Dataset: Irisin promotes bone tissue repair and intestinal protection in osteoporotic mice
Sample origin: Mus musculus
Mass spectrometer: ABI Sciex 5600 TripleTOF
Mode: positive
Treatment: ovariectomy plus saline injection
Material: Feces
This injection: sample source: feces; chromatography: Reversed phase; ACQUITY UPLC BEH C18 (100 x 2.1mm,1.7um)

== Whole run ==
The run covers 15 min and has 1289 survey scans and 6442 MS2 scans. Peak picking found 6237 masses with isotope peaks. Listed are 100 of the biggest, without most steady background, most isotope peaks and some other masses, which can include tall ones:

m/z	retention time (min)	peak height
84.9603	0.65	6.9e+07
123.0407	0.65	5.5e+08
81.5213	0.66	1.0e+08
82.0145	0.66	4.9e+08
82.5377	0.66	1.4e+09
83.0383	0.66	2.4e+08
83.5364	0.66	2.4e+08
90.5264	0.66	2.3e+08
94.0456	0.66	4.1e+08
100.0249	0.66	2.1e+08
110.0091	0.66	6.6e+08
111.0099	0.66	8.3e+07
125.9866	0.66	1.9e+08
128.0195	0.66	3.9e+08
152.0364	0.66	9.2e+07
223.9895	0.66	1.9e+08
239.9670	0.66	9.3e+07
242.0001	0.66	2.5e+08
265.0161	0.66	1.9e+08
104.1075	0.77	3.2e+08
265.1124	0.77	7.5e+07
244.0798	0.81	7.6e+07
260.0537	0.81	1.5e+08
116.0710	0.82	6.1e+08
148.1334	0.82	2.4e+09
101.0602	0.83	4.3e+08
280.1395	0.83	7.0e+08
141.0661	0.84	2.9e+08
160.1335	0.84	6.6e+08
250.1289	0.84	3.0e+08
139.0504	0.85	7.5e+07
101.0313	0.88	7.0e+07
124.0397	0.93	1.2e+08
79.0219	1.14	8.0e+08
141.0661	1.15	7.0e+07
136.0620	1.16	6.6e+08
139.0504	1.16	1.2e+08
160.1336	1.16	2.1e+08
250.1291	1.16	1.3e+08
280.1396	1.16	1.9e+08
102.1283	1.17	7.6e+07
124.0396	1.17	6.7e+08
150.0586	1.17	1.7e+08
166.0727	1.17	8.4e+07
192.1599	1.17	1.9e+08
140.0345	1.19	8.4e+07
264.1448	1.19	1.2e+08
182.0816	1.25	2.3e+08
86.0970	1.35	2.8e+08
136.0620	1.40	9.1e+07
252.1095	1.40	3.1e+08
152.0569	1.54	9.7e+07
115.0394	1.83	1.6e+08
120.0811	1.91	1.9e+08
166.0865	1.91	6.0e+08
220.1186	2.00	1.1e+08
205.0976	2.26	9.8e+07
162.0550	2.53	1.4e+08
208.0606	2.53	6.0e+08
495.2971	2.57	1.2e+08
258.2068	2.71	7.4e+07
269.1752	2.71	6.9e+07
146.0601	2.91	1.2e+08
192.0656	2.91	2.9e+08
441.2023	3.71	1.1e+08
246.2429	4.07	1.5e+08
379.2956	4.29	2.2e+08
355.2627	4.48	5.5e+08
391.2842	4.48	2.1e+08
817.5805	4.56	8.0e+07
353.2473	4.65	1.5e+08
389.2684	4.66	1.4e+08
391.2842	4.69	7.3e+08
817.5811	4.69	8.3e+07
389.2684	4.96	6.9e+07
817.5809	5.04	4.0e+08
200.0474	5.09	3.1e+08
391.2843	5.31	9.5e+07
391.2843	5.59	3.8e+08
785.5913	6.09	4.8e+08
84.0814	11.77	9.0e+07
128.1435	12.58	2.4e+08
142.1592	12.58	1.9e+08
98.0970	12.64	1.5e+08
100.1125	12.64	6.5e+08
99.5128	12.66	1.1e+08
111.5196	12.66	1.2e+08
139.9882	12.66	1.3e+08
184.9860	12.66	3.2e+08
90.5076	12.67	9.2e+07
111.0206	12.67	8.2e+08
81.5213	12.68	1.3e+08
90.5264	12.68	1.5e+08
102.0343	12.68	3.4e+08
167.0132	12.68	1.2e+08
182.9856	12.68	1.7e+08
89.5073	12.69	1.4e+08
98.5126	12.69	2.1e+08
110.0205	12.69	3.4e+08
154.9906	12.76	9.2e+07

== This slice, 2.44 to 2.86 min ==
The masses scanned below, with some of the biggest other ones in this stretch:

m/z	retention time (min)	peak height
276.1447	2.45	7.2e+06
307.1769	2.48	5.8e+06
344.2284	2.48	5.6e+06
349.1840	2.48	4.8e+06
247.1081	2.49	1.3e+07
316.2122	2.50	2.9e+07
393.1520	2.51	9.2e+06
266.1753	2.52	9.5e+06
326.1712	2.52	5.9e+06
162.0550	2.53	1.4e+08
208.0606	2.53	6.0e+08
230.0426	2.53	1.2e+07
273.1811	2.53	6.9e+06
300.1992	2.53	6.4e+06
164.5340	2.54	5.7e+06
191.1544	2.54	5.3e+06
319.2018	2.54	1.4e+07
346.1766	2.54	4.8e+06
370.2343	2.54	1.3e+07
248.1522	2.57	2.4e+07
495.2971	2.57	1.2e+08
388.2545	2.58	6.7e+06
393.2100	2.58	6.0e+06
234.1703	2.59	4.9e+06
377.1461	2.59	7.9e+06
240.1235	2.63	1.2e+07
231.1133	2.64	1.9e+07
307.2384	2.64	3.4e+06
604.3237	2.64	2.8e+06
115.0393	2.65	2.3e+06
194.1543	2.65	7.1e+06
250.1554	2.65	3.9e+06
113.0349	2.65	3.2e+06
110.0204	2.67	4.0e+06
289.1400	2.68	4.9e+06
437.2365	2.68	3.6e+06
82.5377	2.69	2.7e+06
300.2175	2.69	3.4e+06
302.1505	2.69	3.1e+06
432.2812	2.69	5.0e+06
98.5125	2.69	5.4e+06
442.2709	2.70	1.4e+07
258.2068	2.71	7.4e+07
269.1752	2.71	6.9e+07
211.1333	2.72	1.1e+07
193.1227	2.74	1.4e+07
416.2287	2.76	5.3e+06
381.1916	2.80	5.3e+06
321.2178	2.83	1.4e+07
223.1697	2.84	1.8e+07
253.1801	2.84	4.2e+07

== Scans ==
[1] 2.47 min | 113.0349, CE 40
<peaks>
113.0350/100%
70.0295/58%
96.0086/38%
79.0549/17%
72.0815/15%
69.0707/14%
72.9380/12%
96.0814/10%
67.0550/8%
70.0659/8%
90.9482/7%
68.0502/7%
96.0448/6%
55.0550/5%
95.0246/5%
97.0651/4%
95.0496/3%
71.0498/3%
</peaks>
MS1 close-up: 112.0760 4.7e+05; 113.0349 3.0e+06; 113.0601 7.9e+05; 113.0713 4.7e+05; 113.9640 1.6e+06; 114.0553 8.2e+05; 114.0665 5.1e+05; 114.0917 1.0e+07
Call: C4H5N2O2+; most likely C4H4N2O2 as [M+H]+. No structure assigned.

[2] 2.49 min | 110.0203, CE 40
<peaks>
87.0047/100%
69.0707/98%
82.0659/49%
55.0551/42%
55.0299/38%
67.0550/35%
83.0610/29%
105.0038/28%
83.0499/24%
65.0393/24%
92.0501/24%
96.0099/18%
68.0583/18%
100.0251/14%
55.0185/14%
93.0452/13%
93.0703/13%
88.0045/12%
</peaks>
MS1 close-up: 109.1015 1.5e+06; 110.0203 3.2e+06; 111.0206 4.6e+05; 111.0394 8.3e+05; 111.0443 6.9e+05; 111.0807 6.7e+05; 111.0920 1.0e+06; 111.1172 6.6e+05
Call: Small ions: 65.0393 C5H5+, 55.0185 C3H3O+.

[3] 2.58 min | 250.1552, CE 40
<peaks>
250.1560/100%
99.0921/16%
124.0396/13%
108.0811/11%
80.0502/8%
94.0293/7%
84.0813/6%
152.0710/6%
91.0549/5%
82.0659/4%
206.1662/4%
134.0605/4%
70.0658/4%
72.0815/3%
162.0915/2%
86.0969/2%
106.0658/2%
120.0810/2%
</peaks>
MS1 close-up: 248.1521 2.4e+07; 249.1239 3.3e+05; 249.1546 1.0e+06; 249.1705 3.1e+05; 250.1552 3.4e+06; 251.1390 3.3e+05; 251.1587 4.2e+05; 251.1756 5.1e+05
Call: Best ion formula, uncertain: C13H20N3O2+.
Peaks: 70.0658 C4H8N+ | 72.0815 C4H10N+ | 80.0502 C5H6N+ | 82.0659 C5H8N+ | 84.0813 C5H10N+ | 86.0969 C5H12N+ | 91.0549 C7H7+ | 94.0293 C5H4NO+ | 99.0921 C5H11N2+ | 106.0658 C7H8N+ | 108.0811 C7H10N+ | 120.0810 C8H10N+ | 124.0396 C6H6NO2+ | 134.0605 C8H8NO+ | 152.0710 C8H10NO2+ | 162.0915 C10H12NO+ | 206.1662 C12H20N3+ | 250.1560 precursor

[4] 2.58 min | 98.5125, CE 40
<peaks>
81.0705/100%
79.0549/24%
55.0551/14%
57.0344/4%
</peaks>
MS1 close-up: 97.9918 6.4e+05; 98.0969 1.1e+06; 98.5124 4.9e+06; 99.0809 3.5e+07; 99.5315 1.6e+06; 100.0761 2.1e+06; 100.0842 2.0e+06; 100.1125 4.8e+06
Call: Unassigned. The spectrum may be mixed.

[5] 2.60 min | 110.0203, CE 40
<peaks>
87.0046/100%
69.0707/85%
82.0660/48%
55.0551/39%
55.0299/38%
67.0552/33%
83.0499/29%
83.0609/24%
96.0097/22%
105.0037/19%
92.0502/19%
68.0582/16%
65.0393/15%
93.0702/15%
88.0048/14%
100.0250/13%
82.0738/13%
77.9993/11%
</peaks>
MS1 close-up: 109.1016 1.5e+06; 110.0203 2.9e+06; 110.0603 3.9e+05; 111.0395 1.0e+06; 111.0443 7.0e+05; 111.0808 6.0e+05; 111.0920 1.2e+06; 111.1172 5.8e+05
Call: Small ions: 65.0393 C5H5+.

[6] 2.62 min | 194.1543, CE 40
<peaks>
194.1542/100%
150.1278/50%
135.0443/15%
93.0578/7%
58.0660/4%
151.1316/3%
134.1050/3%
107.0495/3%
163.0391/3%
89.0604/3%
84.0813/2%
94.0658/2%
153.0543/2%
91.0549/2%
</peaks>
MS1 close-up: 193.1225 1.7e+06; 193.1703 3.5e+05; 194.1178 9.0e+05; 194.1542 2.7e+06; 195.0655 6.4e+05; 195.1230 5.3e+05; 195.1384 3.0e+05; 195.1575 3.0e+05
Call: Best ion formula, uncertain: C12H20NO+.
Peaks: 58.0660 C3H8N+ | 93.0578 C6H7N+• | 107.0495 C7H7O+ | 150.1278 C10H16N+ | 194.1542 precursor

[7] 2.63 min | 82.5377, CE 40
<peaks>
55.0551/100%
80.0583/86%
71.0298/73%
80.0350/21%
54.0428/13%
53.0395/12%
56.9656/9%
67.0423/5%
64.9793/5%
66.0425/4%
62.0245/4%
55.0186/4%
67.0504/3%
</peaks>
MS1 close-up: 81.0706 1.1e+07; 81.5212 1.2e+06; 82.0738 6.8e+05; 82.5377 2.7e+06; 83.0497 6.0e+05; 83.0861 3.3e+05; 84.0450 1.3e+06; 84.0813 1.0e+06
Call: Not annotated. The spectrum may be mixed.

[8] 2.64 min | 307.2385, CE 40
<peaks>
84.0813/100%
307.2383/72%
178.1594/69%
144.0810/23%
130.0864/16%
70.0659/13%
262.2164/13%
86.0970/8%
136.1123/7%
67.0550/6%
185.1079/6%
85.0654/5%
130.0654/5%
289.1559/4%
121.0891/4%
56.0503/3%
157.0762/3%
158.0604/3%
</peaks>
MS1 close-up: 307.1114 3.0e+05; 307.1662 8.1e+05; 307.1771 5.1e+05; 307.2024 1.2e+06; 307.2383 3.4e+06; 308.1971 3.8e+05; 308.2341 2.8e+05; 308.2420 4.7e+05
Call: The ion is C18H31N2O2+. Likely class: Carboxylic acids and derivatives.
Peaks: 67.0550 C5H7+ | 70.0659 C4H8N+ | 84.0813 C5H10N+ | 85.0654 C5H9O+ | 86.0970 C5H12N+ | 130.0654 C9H8N+ | 130.0864 C6H12NO2+ | 136.1123 C9H14N+ | 144.0810 C10H10N+ | 178.1594 C12H20N+ | 262.2164 C17H28NO+ | 307.2383 precursor

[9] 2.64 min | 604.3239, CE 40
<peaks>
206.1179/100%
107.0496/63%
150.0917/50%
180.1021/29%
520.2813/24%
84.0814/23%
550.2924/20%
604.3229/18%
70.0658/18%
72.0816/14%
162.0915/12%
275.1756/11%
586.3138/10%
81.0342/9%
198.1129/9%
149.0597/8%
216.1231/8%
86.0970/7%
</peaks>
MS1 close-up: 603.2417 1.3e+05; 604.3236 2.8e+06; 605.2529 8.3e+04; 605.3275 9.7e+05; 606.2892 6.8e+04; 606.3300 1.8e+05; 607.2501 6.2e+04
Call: Best ion formula, uncertain: C31H46N3O9+.
Structure candidates for C31H45N3O9 [M+H]+, most likely first: O=C(CCc1ccc(O)cc1)NCCCN(CCCCNCC(=O)C(O)C(O)C(O)CO)C(=O)CCc1ccc(O)cc1 (in silico): 0.14 | not listed: 0.86
Peaks: 70.0658 C4H8N+ | 72.0816 C4H10N+ | 81.0342 C5H5O+ | 84.0814 C5H10N+ | 86.0970 C5H12N+ | 107.0496 C7H7O+ | 149.0597 C9H9O2+ | 150.0917 C9H12NO+ | 162.0915 C10H12NO+ | 180.1021 C10H14NO2+ | 198.1129 C10H16NO3+ | 206.1179 C12H16NO2+ | 216.1231 C10H18NO4+ | 275.1756 C16H23N2O2+ | 520.2813 C30H38N3O5+ | 550.2924 C31H40N3O6+ | 586.3138 C31H44N3O8+ | 604.3229 precursor

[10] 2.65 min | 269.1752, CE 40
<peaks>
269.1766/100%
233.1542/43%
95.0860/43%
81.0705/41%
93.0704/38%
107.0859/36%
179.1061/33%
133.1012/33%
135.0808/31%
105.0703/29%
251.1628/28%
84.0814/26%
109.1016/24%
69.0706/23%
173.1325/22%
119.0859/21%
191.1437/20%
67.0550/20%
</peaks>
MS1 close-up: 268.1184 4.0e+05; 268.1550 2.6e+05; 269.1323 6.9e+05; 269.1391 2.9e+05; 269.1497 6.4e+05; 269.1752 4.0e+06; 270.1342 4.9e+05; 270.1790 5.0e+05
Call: Precursor loses 2 H2O to 233.1542. Small ions: 133.1012 C10H13+, 119.0859 C9H11+, 109.1016 C8H13+, 107.0859 C8H11+, 105.0703 C8H9+, 95.0860 C7H11+, 93.0704 C7H9+, 84.0814 C5H10N+, 81.0705 C6H9+, 69.0706 C5H9+, 67.0550 C5H7+.

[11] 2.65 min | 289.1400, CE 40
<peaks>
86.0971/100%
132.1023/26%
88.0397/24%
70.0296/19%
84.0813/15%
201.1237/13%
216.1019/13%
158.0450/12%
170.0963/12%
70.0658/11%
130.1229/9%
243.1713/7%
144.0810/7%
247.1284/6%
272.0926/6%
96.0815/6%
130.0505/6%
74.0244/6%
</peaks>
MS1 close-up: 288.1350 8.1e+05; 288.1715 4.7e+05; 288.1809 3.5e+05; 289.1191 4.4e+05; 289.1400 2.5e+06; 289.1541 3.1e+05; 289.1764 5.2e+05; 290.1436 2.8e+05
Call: C12H21N2O6+; most likely C12H20N2O6 as [M+H]+. No structure assigned.
Peaks: 70.0296 C3H4NO+ | 70.0658 C4H8N+ | 74.0244 C2H4NO2+ | 84.0813 C5H10N+ | 86.0971 C5H12N+ | 88.0397 C3H6NO2+ | 96.0815 C6H10N+ | 130.0505 C5H8NO3+ | 130.1229 C7H16NO+ | 132.1023 C6H14NO2+ | 144.0810 C10H10N+ | 158.0450 C6H8NO4+ | 201.1237 C9H17N2O3+

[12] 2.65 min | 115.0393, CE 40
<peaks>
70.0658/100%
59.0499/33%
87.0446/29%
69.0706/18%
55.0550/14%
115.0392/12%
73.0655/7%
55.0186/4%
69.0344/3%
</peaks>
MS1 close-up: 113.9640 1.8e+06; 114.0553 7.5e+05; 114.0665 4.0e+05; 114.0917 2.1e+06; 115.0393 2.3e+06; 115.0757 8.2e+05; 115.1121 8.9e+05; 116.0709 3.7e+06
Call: Small ions: 87.0446 C4H7O2+, 59.0499 C3H7O+, 55.0550 C4H7+. The spectrum may be mixed.

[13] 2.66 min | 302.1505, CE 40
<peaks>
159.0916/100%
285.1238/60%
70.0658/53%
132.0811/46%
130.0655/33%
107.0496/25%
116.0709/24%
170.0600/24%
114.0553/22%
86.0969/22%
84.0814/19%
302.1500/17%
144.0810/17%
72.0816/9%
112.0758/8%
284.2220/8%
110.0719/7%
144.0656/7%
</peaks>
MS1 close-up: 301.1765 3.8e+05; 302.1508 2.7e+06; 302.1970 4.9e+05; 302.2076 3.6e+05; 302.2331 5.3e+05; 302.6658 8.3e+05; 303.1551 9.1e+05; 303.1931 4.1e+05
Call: [M+H]+ of C16H19N3O3; probably trp-pro, NC(Cc1c[nH]c2ccccc12)C(=O)N1CCCC1C(=O)O or a near isomer. The spectrum may be mixed.
Peaks: 70.0658 C4H8N+ | 72.0816 C4H10N+ | 84.0814 C5H10N+ | 86.0969 C5H12N+ | 107.0496 C7H7O+ | 110.0719 C5H8N3+ | 112.0758 C6H10NO+ | 114.0553 C5H8NO2+ | 116.0709 C5H10NO2+ | 130.0655 C9H8N+ | 132.0811 C9H10N+ | 144.0656 C6H10NO3+ | 144.0810 C10H10N+ | 159.0916 C10H11N2+ | 170.0600 C11H8NO+ | 285.1238 C16H17N2O3+ | 302.1500 precursor

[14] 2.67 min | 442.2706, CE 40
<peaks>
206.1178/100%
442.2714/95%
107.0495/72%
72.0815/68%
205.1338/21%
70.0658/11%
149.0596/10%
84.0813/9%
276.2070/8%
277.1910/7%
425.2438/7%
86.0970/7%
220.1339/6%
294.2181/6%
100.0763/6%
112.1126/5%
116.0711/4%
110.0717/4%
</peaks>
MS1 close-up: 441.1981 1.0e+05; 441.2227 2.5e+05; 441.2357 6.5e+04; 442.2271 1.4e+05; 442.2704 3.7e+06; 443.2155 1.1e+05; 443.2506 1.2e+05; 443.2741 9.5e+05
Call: C25H36N3O4+; most likely C25H35N3O4 as [M+H]+. No structure assigned. Likely class: Phenols.
Structure candidates for C25H35N3O4 [M+H]+, most likely first: NCCCCN(CCCNC(=O)CCc1ccc(O)cc1)C(=O)CCc1ccc(O)cc1 (in silico): 0.17 | O=C(CCc1ccc(O)cc1)NCCCCNCCCNC(=O)CCc1ccc(O)cc1 (in silico): 0.03 | not listed: 0.80
Peaks: 70.0658 C4H8N+ | 72.0815 C4H10N+ | 84.0813 C5H10N+ | 86.0970 C5H12N+ | 100.0763 C5H10NO+ | 107.0495 C7H7O+ | 112.1126 C7H14N+ | 149.0596 C9H9O2+ | 205.1338 C12H17N2O+ | 206.1178 C12H16NO2+ | 220.1339 C13H18NO2+ | 276.2070 C16H26N3O+ | 277.1910 C16H25N2O2+ | 294.2181 C16H28N3O2+ | 425.2438 C25H33N2O4+ | 442.2714 precursor

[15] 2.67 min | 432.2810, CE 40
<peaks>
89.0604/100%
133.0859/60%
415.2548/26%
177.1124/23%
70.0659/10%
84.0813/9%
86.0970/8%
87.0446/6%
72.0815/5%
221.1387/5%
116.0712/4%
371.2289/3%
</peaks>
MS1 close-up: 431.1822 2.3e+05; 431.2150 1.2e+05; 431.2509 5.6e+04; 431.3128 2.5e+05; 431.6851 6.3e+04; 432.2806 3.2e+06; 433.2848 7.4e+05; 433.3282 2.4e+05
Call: Likely Nonaethylene glycol, OCCOCCOCCOCCOCCOCCOCCOCCOCCO (C18H38O10, [M+NH4]+).
Structure candidates for C18H38O10 [M+NH4]+, most likely first: Nonaethylene glycol, OCCOCCOCCOCCOCCOCCOCCOCCOCCO: 0.86 | not listed: 0.14
Peaks: 87.0446 C4H7O2+ | 89.0604 C4H9O2+ from *CCOCCO | 133.0859 C6H13O3+ from *CCOCCOCCO | 177.1124 C8H17O4+ from *CCOCCOCCOCCO | 221.1387 C10H21O5+ from *CCOCCOCCOCCOCCO | 415.2548 C18H39O10+

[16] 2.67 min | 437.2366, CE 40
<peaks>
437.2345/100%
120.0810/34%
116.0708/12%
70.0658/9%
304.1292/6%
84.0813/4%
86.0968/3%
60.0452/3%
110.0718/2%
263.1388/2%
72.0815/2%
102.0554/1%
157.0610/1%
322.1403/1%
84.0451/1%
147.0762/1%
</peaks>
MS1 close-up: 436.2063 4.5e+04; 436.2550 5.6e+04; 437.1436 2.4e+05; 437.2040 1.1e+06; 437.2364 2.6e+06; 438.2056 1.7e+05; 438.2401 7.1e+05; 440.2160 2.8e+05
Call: Appears at about the same time as scan 15, and together they fit one molecule, C18H38O10, as [M+NH4]+ there and [M+Na]+ here. Going by this scan only: Small ions: 120.0810 C8H10N+, 116.0708 C5H10NO2+, 86.0968 C5H12N+, 84.0813 C5H10N+, 70.0658 C4H8N+, 60.0452 C2H6NO+.

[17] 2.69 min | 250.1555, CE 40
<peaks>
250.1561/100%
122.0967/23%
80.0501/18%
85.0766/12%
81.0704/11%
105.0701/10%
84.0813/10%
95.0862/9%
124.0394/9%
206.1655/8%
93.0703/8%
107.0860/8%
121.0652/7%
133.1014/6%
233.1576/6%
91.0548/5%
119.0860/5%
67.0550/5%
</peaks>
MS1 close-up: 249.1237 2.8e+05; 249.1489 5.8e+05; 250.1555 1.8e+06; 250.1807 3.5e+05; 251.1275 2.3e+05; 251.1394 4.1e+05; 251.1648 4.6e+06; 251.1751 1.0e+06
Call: C13H20N3O2+ fits the precursor's mass; [M+H]+ of C13H19N3O2. Structure not assigned.
Peaks: 67.0550 C5H7+ | 80.0501 C5H6N+ | 81.0704 C6H9+ | 84.0813 C5H10N+ | 85.0766 C4H9N2+ | 91.0548 C7H7+ | 93.0703 C7H9+ | 95.0862 C7H11+ | 105.0701 C8H9+ | 107.0860 C8H11+ | 119.0860 C9H11+ | 121.0652 C8H9O+ | 122.0967 C8H12N+ | 124.0394 C6H6NO2+ | 133.1014 C10H13+ | 206.1655 C12H20N3+ | 250.1561 precursor

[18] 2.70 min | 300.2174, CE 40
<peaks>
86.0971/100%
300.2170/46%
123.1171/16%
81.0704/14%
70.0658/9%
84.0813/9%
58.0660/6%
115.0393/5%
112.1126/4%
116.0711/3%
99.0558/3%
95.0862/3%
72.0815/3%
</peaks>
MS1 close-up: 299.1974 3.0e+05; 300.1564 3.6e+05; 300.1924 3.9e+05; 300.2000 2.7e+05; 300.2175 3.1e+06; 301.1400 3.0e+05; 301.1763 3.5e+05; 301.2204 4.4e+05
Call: C16H30NO4+; most likely C16H29NO4 as [M+H]+. No structure assigned.
Structure candidates for C16H29NO4 [M+H]+, most likely first: CCN1C(C)(C)CC(OC(=O)CCC(=O)OC)CC1(C)C: 0.31 | CCN1C(C)(C)CC(OC(=O)CCCC(=O)O)CC1(C)C (in silico): 0.10 | not listed: 0.59
Peaks: 58.0660 C3H8N+ | 70.0658 C4H8N+ | 81.0704 C6H9+ | 84.0813 C5H10N+ | 86.0971 C5H12N+ | 112.1126 C7H14N+ | 115.0393 C5H7O3+ | 123.1171 C9H15+ | 300.2170 precursor

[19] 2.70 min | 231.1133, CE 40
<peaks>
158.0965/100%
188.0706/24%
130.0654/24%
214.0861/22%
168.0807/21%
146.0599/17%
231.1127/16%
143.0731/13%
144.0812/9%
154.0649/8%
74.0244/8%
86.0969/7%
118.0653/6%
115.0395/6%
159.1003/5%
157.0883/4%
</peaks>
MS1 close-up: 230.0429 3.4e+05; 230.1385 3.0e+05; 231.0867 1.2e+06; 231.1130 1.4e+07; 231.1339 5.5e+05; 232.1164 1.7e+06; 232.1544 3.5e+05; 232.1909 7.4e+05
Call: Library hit: Tetrahydroharman-3-carboxylic acid; C13H14N2O2; [M+H]+; CC1NC(C(=O)O)Cc2c1[nH]c1ccccc21.
Peaks: 74.0244 C2H4NO2+ | 118.0653 C8H8N+ | 130.0654 C9H8N+ indolylmethyl (quinolinium) | 143.0731 C10H9N+• | 144.0812 C10H10N+ | 146.0599 C9H8NO+ | 154.0649 C11H8N+ | 158.0965 C11H12N+ | 168.0807 C12H10N+ | 188.0706 C11H10NO2+ | 214.0861 C13H12NO2+ | 231.1127 precursor

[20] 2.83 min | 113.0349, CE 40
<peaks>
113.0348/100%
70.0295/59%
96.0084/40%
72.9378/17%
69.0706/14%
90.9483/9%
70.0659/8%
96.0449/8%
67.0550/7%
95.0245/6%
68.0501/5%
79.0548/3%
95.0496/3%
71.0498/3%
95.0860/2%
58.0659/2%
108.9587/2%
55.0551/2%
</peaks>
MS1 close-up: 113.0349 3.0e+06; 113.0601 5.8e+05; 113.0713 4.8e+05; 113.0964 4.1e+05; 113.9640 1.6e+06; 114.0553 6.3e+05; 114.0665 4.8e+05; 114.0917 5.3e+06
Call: C4H5N2O2+; most likely C4H4N2O2 as [M+H]+. No structure assigned.
Structure candidates for C4H4N2O2 [M+H]+, most likely first: Uracil, O=c1cc[nH]c(=O)[nH]1: 0.31 | not listed: 0.69
Peaks: 70.0295 C3H4NO+ | 95.0245 C4H3N2O+ | 96.0084 C4H2NO2+ | 113.0348 precursor

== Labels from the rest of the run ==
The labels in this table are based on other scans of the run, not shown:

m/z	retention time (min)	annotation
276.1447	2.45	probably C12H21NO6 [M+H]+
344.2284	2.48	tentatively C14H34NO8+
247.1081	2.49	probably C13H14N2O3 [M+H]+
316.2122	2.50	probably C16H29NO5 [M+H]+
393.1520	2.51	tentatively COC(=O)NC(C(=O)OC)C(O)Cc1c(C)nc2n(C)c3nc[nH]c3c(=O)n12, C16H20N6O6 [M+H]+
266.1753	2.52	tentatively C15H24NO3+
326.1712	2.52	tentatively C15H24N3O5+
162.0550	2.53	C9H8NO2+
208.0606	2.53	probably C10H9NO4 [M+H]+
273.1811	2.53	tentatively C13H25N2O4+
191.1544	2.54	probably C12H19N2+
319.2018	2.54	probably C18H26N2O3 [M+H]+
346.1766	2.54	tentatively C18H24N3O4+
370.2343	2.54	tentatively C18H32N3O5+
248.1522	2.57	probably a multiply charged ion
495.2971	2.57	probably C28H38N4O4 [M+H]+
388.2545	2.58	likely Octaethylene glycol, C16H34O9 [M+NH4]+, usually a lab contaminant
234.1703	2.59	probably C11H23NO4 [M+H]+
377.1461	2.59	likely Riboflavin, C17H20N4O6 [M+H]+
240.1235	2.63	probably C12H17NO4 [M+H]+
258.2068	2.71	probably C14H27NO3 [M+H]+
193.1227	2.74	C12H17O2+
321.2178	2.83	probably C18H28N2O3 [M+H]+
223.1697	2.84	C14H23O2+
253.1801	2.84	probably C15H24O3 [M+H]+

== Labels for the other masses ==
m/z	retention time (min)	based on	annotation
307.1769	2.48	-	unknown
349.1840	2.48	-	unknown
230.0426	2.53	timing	probably [M+Na]+ of the molecule that gives 208.0606 (C10H9NO4)
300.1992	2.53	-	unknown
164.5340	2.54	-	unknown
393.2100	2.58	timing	probably [M+Na]+ of the molecule that gives 388.2545 (likely Octaethylene glycol), usually a lab contaminant
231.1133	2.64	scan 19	putatively Tetrahydroharman-3-carboxylic acid, C13H14N2O2 [M+H]+
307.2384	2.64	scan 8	C18H31N2O2+
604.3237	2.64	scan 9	tentatively C31H46N3O9+
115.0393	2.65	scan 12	unknown
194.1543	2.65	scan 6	tentatively C12H20NO+
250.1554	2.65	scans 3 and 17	probably C13H19N3O2 [M+H]+
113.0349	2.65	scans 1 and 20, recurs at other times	probably C4H4N2O2 [M+H]+ (perhaps background, or a peak's tail)
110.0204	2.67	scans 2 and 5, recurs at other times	unknown (perhaps background, or a peak's tail)
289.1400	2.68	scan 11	probably C12H20N2O6 [M+H]+
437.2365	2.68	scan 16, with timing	probably [M+Na]+ of the molecule that gives 432.2812 (likely Nonaethylene glycol), usually a lab contaminant
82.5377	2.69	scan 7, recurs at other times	unknown (perhaps background, or a peak's tail)
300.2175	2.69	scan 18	probably C16H29NO4 [M+H]+
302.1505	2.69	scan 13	likely trp-pro or an isomer, C16H19N3O3 [M+H]+ (the spectrum may be mixed)
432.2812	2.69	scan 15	likely Nonaethylene glycol, C18H38O10 [M+NH4]+, usually a lab contaminant
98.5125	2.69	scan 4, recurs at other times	unknown (perhaps background, or a peak's tail)
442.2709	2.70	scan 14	probably C25H35N3O4 [M+H]+
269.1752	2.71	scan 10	unknown
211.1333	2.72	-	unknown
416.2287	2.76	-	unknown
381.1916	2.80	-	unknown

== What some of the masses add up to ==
- At 2.53 min, 2 masses probably come from one molecule, C10H9NO4: 208.0606 [M+H]+ and 230.0426 [M+Na]+.
- At 2.58 min, 2 masses probably come from one molecule, likely Octaethylene glycol (C16H34O9), usually a lab contaminant: 388.2545 [M+NH4]+ and 393.2100 [M+Na]+.
- At 2.69 min, 2 masses probably come from one molecule, likely Nonaethylene glycol (C18H38O10), usually a lab contaminant: 432.2812 [M+NH4]+ and 437.2365 [M+Na]+.